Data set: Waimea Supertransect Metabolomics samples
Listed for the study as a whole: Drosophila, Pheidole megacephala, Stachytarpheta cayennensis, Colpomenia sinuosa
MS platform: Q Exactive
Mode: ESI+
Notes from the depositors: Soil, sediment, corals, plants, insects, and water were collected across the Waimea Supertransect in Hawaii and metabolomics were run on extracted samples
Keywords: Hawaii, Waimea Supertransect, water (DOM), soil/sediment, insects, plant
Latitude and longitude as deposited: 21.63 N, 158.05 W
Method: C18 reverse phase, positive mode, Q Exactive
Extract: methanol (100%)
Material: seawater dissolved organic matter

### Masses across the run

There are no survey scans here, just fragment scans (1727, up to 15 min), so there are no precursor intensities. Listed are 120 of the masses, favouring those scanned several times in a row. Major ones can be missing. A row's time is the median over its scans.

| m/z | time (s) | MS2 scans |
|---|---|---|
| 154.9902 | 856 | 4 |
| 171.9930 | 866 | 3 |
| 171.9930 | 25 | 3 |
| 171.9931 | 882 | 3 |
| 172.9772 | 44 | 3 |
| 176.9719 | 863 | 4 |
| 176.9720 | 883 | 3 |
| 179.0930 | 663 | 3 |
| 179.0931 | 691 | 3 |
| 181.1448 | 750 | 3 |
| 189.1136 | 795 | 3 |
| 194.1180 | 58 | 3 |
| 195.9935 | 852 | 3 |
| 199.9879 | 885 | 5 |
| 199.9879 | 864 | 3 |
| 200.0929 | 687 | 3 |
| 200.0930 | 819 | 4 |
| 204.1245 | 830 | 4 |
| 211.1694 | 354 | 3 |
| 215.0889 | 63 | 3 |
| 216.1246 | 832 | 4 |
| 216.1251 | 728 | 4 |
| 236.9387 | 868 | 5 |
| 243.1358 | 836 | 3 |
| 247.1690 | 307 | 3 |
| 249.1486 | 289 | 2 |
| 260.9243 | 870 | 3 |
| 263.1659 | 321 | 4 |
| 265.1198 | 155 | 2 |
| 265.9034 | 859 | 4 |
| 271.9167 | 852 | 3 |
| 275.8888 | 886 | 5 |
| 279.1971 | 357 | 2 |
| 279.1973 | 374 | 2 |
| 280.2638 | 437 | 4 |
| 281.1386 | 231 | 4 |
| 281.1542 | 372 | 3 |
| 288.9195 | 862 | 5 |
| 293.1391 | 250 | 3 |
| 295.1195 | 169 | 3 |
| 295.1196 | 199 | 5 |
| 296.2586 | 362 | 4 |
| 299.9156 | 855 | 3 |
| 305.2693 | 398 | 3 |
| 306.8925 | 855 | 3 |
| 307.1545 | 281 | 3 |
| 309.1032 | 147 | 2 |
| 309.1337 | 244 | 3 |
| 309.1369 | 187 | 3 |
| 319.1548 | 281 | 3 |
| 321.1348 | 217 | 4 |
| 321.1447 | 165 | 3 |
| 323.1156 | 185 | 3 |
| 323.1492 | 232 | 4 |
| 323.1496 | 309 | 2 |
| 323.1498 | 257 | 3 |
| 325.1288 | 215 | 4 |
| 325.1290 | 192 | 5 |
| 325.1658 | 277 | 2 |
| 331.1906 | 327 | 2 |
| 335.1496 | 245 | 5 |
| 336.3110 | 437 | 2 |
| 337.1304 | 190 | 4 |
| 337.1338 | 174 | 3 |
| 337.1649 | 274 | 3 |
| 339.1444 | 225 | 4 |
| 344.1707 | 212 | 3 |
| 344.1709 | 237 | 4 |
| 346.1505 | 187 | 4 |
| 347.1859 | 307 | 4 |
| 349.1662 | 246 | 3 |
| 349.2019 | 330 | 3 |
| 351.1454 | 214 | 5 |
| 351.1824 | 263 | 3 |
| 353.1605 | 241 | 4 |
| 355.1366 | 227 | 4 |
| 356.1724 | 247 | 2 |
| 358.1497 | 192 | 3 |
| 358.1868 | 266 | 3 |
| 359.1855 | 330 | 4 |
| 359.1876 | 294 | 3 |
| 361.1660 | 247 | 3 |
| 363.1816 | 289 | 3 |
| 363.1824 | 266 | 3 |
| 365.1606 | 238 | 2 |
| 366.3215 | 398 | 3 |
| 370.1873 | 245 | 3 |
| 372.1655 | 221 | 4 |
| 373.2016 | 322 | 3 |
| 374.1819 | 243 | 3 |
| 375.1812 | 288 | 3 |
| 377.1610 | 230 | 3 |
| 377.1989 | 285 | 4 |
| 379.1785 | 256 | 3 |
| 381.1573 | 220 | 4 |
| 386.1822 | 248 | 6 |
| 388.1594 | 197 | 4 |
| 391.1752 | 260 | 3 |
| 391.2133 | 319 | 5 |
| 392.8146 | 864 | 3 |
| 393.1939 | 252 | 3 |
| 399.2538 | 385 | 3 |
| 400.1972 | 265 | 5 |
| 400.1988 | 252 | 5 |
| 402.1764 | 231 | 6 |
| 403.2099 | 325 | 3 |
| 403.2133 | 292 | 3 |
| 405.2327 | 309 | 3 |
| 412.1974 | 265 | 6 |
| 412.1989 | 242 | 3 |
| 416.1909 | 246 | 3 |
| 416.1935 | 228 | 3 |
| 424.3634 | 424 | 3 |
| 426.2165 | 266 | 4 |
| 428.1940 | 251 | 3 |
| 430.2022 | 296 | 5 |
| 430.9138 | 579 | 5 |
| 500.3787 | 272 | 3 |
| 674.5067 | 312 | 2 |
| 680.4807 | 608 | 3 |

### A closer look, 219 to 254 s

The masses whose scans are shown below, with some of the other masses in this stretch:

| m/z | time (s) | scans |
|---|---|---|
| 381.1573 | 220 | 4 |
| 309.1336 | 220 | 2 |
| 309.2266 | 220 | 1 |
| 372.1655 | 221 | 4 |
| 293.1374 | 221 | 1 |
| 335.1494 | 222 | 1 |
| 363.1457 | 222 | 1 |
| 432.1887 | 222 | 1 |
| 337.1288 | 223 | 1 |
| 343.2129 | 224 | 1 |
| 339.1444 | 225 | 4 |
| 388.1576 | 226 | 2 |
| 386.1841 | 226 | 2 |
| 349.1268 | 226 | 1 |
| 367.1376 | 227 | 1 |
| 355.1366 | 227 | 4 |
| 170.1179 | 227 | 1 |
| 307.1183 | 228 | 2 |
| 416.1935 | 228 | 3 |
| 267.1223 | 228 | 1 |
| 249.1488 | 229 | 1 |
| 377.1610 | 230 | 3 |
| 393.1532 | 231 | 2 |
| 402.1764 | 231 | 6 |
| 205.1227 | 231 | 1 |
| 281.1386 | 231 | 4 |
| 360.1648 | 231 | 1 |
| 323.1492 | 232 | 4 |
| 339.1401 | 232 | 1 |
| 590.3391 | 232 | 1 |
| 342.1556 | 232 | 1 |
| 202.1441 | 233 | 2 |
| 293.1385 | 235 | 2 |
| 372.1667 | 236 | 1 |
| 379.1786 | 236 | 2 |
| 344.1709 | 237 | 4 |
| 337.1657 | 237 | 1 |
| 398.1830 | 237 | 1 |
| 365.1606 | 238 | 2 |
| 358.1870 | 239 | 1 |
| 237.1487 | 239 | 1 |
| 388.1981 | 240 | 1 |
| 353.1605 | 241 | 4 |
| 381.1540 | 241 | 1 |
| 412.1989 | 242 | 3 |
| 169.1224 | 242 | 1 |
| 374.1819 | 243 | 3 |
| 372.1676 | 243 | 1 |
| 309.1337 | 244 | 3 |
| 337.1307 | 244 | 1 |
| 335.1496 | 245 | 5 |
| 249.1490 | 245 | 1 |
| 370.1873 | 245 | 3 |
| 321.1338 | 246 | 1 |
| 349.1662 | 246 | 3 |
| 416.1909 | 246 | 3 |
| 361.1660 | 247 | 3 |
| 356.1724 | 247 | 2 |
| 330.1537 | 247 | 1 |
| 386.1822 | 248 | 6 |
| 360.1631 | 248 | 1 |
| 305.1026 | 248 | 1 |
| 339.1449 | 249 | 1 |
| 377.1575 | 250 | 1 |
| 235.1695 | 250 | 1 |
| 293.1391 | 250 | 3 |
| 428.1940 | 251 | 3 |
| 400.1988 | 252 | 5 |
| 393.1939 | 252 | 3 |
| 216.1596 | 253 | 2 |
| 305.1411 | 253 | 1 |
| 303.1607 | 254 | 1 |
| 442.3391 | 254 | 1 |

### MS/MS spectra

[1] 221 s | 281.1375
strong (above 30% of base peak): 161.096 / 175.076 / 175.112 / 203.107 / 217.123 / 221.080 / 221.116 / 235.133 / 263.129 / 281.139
C15H21O5+; most likely C15H20O5 as [M+H]+. No structure assigned.
Assigned peaks: 161.096 C11H13O+; 175.076 C11H11O2+; 175.112 C12H15O+; 203.107 C13H15O2+ loss of C2H6O3; 217.123 C14H17O2+ loss of CH2O2 + H2O; 235.133 C14H19O3+ loss of CH2O2; 263.129 C15H19O4+ loss of H2O; 281.139 precursor

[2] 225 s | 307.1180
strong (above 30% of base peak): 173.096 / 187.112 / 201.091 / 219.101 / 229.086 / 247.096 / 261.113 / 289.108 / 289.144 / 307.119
Composition C16H19O6+; not identified further. Possibly formed in the source.
Assigned peaks: 173.096 C12H13O+; 187.112 C13H15O+; 201.091 C13H13O2+; 219.101 C13H15O3+ loss of C3H4O3; 229.086 C14H13O3+ loss of C2H6O3; 247.096 C14H15O4+ loss of C2H4O2; 261.113 C15H17O4+ loss of CH2O2; 289.108 C16H17O5+ loss of H2O; 307.119 precursor

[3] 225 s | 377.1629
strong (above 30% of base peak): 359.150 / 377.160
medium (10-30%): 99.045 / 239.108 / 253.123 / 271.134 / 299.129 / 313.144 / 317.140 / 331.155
C20H25O7+; most likely C20H24O7 as [M+H]+. No structure assigned.
Assigned peaks: 99.045 C5H7O2+; 239.108 C16H15O2+; 253.123 C17H17O2+; 271.134 C17H19O3+; 299.129 C18H19O4+ loss of C2H6O3; 313.144 C19H21O4+ loss of CH2O2 + H2O; 317.140 C18H21O5+ loss of C2H4O2; 331.155 C19H23O5+ loss of CH2O2; 359.150 C20H23O6+ loss of H2O; 377.160 precursor

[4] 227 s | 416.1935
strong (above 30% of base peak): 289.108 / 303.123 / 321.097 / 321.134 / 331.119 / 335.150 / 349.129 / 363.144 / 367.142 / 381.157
Likely calcium adduct ion: CaC16H35NO7Na+.

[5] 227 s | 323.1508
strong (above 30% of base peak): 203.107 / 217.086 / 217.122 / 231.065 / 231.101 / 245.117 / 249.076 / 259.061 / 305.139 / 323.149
C17H23O6+; most likely C17H22O6 as [M+H]+. No structure assigned.
Assigned peaks: 203.107 C13H15O2+; 217.086 C13H13O3+; 217.122 C14H17O2+; 245.117 C15H17O3+ loss of C2H6O3; 249.076 C13H13O5+ loss of C4H10O; 305.139 C17H21O5+ loss of H2O; 323.149 precursor

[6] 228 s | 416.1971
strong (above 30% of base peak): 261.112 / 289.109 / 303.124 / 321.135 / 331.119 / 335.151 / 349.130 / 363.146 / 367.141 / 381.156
Likely calcium adduct ion: CaC16H35NO7Na+.

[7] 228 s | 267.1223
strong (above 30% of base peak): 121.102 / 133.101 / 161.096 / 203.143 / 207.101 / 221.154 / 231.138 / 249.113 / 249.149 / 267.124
Tentative composition C14H19O5+.
Assigned peaks: 121.102 C9H13+; 133.101 C10H13+; 161.096 C11H13O+; 207.101 C12H15O3+ loss of C2H4O2; 249.113 C14H17O4+ loss of H2O; 267.124 precursor

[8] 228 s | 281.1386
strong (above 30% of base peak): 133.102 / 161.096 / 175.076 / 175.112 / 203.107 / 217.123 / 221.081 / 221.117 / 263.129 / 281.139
Composition C15H21O5+; not identified further.
Assigned peaks: 133.102 C10H13+; 161.096 C11H13O+; 175.076 C11H11O2+; 175.112 C12H15O+; 203.107 C13H15O2+ loss of C2H6O3; 217.123 C14H17O2+ loss of CH2O2 + H2O; 221.081 C12H13O4+ loss of C3H8O; 221.117 C13H17O3+ loss of C2H4O2; 263.129 C15H19O4+ loss of H2O; 281.139 precursor

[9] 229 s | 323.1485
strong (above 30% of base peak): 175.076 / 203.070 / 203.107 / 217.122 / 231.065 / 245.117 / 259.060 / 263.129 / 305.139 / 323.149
C17H23O6+; most likely C17H22O6 as [M+H]+. No structure assigned.
Assigned peaks: 175.076 C11H11O2+; 203.070 C12H11O3+; 203.107 C13H15O2+; 217.122 C14H17O2+; 245.117 C15H17O3+ loss of C2H6O3; 263.129 C15H19O4+ loss of C2H4O2; 305.139 C17H21O5+ loss of H2O; 323.149 precursor

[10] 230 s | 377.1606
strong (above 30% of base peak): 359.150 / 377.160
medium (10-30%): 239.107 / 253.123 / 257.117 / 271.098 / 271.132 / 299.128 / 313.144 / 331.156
Composition C20H25O7+; not identified further.
Assigned peaks: 239.107 C16H15O2+; 253.123 C17H17O2+; 271.098 C16H15O4+; 299.128 C18H19O4+ loss of C2H6O3; 313.144 C19H21O4+ loss of CH2O2 + H2O; 331.156 C19H23O5+ loss of CH2O2; 359.150 C20H23O6+ loss of H2O; 377.160 precursor

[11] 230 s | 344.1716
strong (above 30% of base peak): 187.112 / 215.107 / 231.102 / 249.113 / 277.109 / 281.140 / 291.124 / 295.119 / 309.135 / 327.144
C16H26NO7+; most likely C16H22O7 as [M+NH4]+. No structure assigned.
Assigned peaks: 187.112 C13H15O+; 215.107 C14H15O2+; 231.102 C14H15O3+; 249.113 C14H17O4+; 277.109 C15H17O5+; 281.140 C15H21O5+ loss of CH5NO2; 291.124 C16H19O5+ loss of 2 H2O + NH3; 295.119 C15H19O6+; 309.135 C16H21O6+ loss of H2O + NH3; 327.144 C16H23O7+ loss of NH3

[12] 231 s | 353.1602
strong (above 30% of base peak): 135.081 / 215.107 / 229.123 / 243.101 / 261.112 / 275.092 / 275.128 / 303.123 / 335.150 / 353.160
Composition C18H25O7+; not identified further.
Assigned peaks: 135.081 C9H11O+; 215.107 C14H15O2+; 229.123 C15H17O2+; 243.101 C15H15O3+; 261.112 C15H17O4+ loss of C3H8O3; 275.092 C15H15O5+; 275.128 C16H19O4+ loss of C2H6O3; 303.123 C17H19O5+; 335.150 C18H23O6+ loss of H2O; 353.160 precursor

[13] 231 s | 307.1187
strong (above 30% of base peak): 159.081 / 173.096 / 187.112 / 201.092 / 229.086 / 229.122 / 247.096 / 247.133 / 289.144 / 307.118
Tentative composition C16H19O6+. This scan alone may not settle the call.
Assigned peaks: 159.081 C11H11O+; 173.096 C12H13O+; 187.112 C13H15O+; 201.092 C13H13O2+; 229.086 C14H13O3+ loss of C2H6O3; 229.122 C15H17O2+ loss of CH2O4; 307.118 precursor

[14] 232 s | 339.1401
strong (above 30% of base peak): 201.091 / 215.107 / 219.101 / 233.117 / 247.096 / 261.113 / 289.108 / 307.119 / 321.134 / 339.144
Likely calcium adduct ion: CaC12H29NO5S+.

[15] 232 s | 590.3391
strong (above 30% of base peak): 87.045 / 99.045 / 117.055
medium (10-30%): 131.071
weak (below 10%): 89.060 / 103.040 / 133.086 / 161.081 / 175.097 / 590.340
C25H52NO14+; most likely C25H48O14 as [M+NH4]+. No structure assigned. Class: Carboxylic acids and derivatives.
Chance of each structure for C25H48O14 [M+NH4]+: COC(=O)CCOCCOCCOCCOCCOCCOCCOCCOCCOCCOCCC(=O)O, p=0.26; CC(=O)OCCOCCOCCOCCOCCOCCOCCOCCOCCOCCOCCC(=O)O, p=0.05; COC(=O)CCOCCOCCOCCOCCOCCOCCOCCOCCOCCOCC(=O)OC, p=0.03; not listed, p=0.66
Assigned peaks: 87.045 C4H7O2+; 89.060 C4H9O2+; 99.045 C5H7O2+; 103.040 C4H7O3+; 117.055 C5H9O3+; 131.071 C6H11O3+; 133.086 C6H13O3+; 161.081 C7H13O4+; 175.097 C8H15O4+; 590.340 precursor

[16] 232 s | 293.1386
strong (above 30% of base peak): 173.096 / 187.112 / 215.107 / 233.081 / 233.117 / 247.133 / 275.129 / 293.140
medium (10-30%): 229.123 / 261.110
Composition C16H21O5+; not identified further.
Assigned peaks: 173.096 C12H13O+; 187.112 C13H15O+; 215.107 C14H15O2+ loss of C2H6O3; 229.123 C15H17O2+ loss of CH2O2 + H2O; 233.081 C13H13O4+ loss of C3H8O; 233.117 C14H17O3+ loss of C2H4O2; 247.133 C15H19O3+ loss of CH2O2; 275.129 C16H19O4+ loss of H2O; 293.140 precursor

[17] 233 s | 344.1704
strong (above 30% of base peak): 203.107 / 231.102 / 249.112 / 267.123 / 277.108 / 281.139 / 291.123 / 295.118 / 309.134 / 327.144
C16H26NO7+; most likely C16H22O7 as [M+NH4]+. No structure assigned.
Assigned peaks: 203.107 C13H15O2+; 231.102 C14H15O3+; 249.112 C14H17O4+; 267.123 C14H19O5+ loss of C2H7NO2; 277.108 C15H17O5+; 281.139 C15H21O5+ loss of CH5NO2; 291.123 C16H19O5+ loss of 2 H2O + NH3; 295.118 C15H19O6+; 309.134 C16H21O6+ loss of H2O + NH3; 327.144 C16H23O7+ loss of NH3

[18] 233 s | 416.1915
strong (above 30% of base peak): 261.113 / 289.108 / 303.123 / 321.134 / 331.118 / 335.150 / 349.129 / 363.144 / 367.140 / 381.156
C19H30NO9+; most likely C19H26O9 as [M+NH4]+. No structure assigned.
Assigned peaks: 289.108 C16H17O5+; 303.123 C17H19O5+; 321.134 C17H21O6+; 331.118 C18H19O6+; 335.150 C18H23O6+; 349.129 C18H21O7+; 363.144 C19H23O7+ loss of 2 H2O + NH3; 367.140 C18H23O8+; 381.156 C19H25O8+ loss of H2O + NH3

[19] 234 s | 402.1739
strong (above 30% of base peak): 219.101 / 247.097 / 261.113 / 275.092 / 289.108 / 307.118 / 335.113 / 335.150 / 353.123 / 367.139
C18H28NO9+; most likely C18H24O9 as [M+NH4]+. No structure assigned.
Assigned peaks: 261.113 C15H17O4+; 275.092 C15H15O5+; 289.108 C16H17O5+; 307.118 C16H19O6+; 335.113 C17H19O7+; 353.123 C17H21O8+; 367.139 C18H23O8+ loss of H2O + NH3

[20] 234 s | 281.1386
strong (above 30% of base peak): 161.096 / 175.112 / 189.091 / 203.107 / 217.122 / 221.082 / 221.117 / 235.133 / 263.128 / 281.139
Composition C15H21O5+; not identified further.
Assigned peaks: 161.096 C11H13O+; 175.112 C12H15O+; 189.091 C12H13O2+ loss of C3H8O3; 203.107 C13H15O2+ loss of C2H6O3; 217.122 C14H17O2+ loss of CH2O2 + H2O; 221.082 C12H13O4+ loss of C3H8O; 235.133 C14H19O3+ loss of CH2O2; 263.128 C15H19O4+ loss of H2O; 281.139 precursor

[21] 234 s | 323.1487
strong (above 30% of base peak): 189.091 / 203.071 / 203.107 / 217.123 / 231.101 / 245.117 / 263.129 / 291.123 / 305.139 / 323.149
Composition C17H23O6+; not identified further.
Assigned peaks: 189.091 C12H13O2+; 203.071 C12H11O3+; 203.107 C13H15O2+; 217.123 C14H17O2+; 231.101 C14H15O3+ loss of C3H8O3; 245.117 C15H17O3+ loss of C2H6O3; 263.129 C15H19O4+ loss of C2H4O2; 291.123 C16H19O5+ loss of CH4O; 305.139 C17H21O5+ loss of H2O; 323.149 precursor

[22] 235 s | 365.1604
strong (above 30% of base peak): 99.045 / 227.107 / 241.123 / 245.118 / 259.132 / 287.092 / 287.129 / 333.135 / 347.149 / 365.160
C19H25O7+; most likely C19H24O7 as [M+H]+. No structure assigned.
Assigned peaks: 99.045 C5H7O2+; 227.107 C15H15O2+; 241.123 C16H17O2+; 245.118 C15H17O3+; 287.092 C16H15O5+; 287.129 C17H19O4+ loss of C2H6O3; 333.135 C18H21O6+ loss of CH4O; 347.149 C19H23O6+ loss of H2O; 365.160 precursor

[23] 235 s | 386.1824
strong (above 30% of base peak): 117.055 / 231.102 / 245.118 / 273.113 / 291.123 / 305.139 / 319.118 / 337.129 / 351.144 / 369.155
C18H28NO8+; most likely C18H24O8 as [M+NH4]+. No structure assigned.
Assigned peaks: 117.055 C5H9O3+; 245.118 C15H17O3+; 273.113 C16H17O4+; 291.123 C16H19O5+; 305.139 C17H21O5+; 319.118 C17H19O6+; 337.129 C17H21O7+; 351.144 C18H23O7+ loss of H2O + NH3; 369.155 C18H25O8+ loss of NH3

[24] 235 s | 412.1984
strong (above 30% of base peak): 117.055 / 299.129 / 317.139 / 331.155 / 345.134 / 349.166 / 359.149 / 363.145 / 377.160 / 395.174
Tentative composition C20H30NO8+. This scan alone may not settle the call.
Assigned peaks: 117.055 C5H9O3+; 299.129 C18H19O4+; 317.139 C18H21O5+; 331.155 C19H23O5+; 345.134 C19H21O6+; 349.166 C19H25O6+ loss of CH5NO2; 359.149 C20H23O6+ loss of 2 H2O + NH3; 363.145 C19H23O7+; 377.160 C20H25O7+ loss of H2O + NH3; 395.174 C20H27O8+ loss of NH3

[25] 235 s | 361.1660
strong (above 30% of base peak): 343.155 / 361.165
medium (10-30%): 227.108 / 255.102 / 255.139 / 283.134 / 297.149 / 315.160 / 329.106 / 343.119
Composition C20H25O6+; not identified further. Possibly formed in the source.
Assigned peaks: 227.108 C15H15O2+; 255.102 C16H15O3+; 255.139 C17H19O2+; 283.134 C18H19O3+ loss of C2H6O3; 297.149 C19H21O3+ loss of CH2O2 + H2O; 315.160 C19H23O4+ loss of CH2O2; 343.155 C20H23O5+ loss of H2O; 361.165 precursor

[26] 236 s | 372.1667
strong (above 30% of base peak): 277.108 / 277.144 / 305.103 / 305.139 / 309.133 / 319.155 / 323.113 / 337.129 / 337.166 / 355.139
C17H26NO8+; most likely C17H22O8 as [M+NH4]+. No structure assigned.
Assigned peaks: 277.108 C15H17O5+; 277.144 C16H21O4+ loss of CH5NO4; 305.103 C16H17O6+; 309.133 C16H21O6+ loss of CH5NO2; 323.113 C16H19O7+; 337.129 C17H21O7+ loss of H2O + NH3; 355.139 C17H23O8+ loss of NH3

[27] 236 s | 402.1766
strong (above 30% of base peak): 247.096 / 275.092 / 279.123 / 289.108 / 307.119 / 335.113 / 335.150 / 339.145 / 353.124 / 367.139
C18H28NO9+; most likely C18H24O9 as [M+NH4]+. No structure assigned.
Assigned peaks: 275.092 C15H15O5+; 279.123 C15H19O5+; 289.108 C16H17O5+; 307.119 C16H19O6+; 335.113 C17H19O7+; 339.145 C17H23O7+ loss of CH5NO2; 353.124 C17H21O8+; 367.139 C18H23O8+ loss of H2O + NH3

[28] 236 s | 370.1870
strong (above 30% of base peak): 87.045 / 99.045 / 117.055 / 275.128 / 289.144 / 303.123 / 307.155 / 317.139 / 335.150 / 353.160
Tentative composition C18H28NO7+. Another ion of the same compound would help confirm this.
Assigned peaks: 87.045 C4H7O2+; 99.045 C5H7O2+; 117.055 C5H9O3+; 275.128 C16H19O4+; 289.144 C17H21O4+; 303.123 C17H19O5+; 307.155 C17H23O5+ loss of CH5NO2; 317.139 C18H21O5+ loss of 2 H2O + NH3; 335.150 C18H23O6+ loss of H2O + NH3; 353.160 C18H25O7+ loss of NH3

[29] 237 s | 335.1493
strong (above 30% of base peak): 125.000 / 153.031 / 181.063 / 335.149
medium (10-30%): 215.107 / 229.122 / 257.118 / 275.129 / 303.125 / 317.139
Composition C18H23O6+; not identified further.

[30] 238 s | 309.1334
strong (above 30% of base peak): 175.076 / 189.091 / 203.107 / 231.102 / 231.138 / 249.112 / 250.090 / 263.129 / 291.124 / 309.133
C16H21O6+; most likely C16H20O6 as [M+H]+. No structure assigned.
Assigned peaks: 175.076 C11H11O2+; 189.091 C12H13O2+; 203.107 C13H15O2+; 231.102 C14H15O3+ loss of C2H6O3; 231.138 C15H19O2+ loss of CH2O4; 249.112 C14H17O4+ loss of C2H4O2; 263.129 C15H19O4+ loss of CH2O2; 291.124 C16H19O5+ loss of H2O; 309.133 precursor

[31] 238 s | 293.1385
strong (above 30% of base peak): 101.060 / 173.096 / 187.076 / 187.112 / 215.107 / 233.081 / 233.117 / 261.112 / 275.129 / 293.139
Composition C16H21O5+; not identified further.
Assigned peaks: 101.060 C5H9O2+; 173.096 C12H13O+; 187.076 C12H11O2+; 187.112 C13H15O+; 215.107 C14H15O2+ loss of C2H6O3; 233.081 C13H13O4+ loss of C3H8O; 233.117 C14H17O3+ loss of C2H4O2; 261.112 C15H17O4+ loss of CH4O; 275.129 C16H19O4+ loss of H2O; 293.139 precursor

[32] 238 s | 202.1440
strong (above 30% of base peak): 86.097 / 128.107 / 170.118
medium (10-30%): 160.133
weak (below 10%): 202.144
Composition C10H20NO3+; not identified further.
Assigned peaks: 86.097 C5H12N+; 128.107 C7H14NO+ loss of C3H6O2; 160.133 C8H18NO2+ loss of C2H2O; 170.118 C9H16NO2+ loss of CH4O; 202.144 precursor

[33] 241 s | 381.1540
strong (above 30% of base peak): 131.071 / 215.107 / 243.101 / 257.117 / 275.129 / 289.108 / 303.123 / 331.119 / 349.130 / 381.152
Losses from the precursor: CH4O to 349.130. Formula: undetermined. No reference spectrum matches.

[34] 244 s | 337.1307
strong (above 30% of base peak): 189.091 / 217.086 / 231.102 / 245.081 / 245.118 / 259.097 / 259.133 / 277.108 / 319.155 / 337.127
Tentative composition C17H21O7+.
Assigned peaks: 189.091 C12H13O2+; 217.086 C13H13O3+; 231.102 C14H15O3+; 245.081 C14H13O4+ loss of C3H8O3; 245.118 C15H17O3+ loss of C2H4O4; 259.097 C15H15O4+ loss of C2H6O3; 259.133 C16H19O3+ loss of CH2O4; 277.108 C15H17O5+ loss of C2H4O2; 337.127 precursor

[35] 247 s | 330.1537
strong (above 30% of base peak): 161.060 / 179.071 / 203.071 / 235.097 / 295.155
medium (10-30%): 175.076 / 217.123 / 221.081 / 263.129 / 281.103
Likely calcium adduct ion: CaC10H27N4O4Na+.

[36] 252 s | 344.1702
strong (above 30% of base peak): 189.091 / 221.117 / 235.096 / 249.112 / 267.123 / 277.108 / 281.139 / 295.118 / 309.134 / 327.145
Likely calcium adduct ion: CaC13H31NO5Na+.

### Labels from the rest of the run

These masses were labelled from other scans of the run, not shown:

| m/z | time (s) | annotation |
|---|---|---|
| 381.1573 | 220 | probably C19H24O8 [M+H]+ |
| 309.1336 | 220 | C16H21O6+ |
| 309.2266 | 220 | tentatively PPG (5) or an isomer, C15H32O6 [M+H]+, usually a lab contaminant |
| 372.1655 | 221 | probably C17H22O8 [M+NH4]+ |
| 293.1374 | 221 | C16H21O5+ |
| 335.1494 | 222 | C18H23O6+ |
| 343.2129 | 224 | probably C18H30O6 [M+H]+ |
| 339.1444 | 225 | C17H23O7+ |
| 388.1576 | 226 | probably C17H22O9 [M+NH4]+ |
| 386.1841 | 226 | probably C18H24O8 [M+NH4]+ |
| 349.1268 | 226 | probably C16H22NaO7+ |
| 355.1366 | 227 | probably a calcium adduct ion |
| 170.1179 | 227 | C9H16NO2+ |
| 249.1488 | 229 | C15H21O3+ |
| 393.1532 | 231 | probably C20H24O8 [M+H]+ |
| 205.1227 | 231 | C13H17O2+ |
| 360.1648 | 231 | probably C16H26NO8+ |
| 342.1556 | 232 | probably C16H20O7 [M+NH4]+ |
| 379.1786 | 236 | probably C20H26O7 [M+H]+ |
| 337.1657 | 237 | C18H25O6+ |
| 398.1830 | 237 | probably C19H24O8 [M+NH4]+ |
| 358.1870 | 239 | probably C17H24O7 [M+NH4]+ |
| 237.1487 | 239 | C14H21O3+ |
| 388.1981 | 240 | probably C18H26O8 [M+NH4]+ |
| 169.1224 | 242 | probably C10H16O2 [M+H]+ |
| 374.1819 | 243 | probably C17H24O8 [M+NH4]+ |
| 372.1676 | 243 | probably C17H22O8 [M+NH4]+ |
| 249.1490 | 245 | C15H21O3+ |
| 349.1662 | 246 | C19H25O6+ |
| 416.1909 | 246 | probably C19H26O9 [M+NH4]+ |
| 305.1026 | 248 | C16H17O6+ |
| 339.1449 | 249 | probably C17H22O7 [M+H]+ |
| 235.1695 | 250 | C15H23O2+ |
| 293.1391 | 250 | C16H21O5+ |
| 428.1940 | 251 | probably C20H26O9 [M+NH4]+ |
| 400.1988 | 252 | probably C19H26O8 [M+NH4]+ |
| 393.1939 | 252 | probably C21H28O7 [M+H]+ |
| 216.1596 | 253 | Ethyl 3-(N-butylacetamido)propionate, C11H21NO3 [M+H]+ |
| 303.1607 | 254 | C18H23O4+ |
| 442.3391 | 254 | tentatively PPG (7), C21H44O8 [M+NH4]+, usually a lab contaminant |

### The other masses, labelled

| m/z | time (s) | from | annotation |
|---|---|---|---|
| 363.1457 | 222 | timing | probably [M+H-H2O]+ of the molecule that gives 381.1573 (C19H24O8) |
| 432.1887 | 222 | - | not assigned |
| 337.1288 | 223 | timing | probably [M+H-H2O]+ of the molecule that gives 372.1655 (C17H22O8) |
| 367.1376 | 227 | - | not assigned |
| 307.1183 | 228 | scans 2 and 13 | probably C16H19O6+ |
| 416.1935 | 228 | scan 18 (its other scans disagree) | probably C19H26O9 [M+NH4]+ |
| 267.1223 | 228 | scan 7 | tentatively C14H19O5+ |
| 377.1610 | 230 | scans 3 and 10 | probably C20H24O7 [M+H]+ |
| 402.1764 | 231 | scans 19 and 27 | probably C18H24O9 [M+NH4]+ |
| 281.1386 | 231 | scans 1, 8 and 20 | probably C15H20O5 [M+H]+ |
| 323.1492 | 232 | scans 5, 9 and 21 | probably C17H22O6 [M+H]+ |
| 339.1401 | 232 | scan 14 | probably a calcium adduct ion |
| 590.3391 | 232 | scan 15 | probably C25H48O14 [M+NH4]+ |
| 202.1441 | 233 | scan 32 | C10H20NO3+ |
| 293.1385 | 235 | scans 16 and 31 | C16H21O5+ |
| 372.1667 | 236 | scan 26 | probably C17H22O8 [M+NH4]+ |
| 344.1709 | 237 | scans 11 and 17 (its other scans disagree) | probably C16H22O7 [M+NH4]+ |
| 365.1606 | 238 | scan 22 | probably C19H24O7 [M+H]+ |
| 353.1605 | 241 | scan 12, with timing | probably [M+H-H2O]+ of the molecule that gives 388.1981 (C18H26O8) |
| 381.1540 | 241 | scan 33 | not assigned |
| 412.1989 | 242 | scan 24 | tentatively C20H30NO8+ |
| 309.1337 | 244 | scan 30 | probably C16H20O6 [M+H]+ |
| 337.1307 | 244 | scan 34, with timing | probably [M+H-H2O]+ of the molecule that gives 372.1676 (C17H22O8) |
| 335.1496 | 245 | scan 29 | probably C18H23O6+ |
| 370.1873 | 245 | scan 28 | tentatively C18H28NO7+ |
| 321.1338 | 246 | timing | probably [M+H-H2O]+ of the molecule that gives 339.1449 (C17H22O7) |
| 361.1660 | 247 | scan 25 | C20H25O6+ |
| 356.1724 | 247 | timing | probably [M+NH4]+ of the molecule that gives 339.1449 (C17H22O7) |
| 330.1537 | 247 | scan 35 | probably a calcium adduct ion |
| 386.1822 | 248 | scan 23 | probably C18H24O8 [M+NH4]+ |
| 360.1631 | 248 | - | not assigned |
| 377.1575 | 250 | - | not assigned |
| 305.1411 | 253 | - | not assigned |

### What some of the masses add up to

- At 220 s, 2 masses probably come from one molecule, C19H24O8: 381.1573 [M+H]+ and 363.1457 [M+H-H2O]+.
- At 221 s, 2 masses probably come from one molecule, C17H22O8: 372.1655 [M+NH4]+ and 337.1288 [M+H-H2O]+.
- At 240 s, 2 masses probably come from one molecule, C18H26O8: 388.1981 [M+NH4]+ and 353.1605 [M+H-H2O]+.
- At 243 s, 2 masses probably come from one molecule, C17H22O8: 372.1676 [M+NH4]+ and 337.1307 [M+H-H2O]+.
- At 249 s, 3 masses probably come from one molecule, C17H22O7: 339.1449 [M+H]+, 356.1724 [M+NH4]+ and 321.1338 [M+H-H2O]+.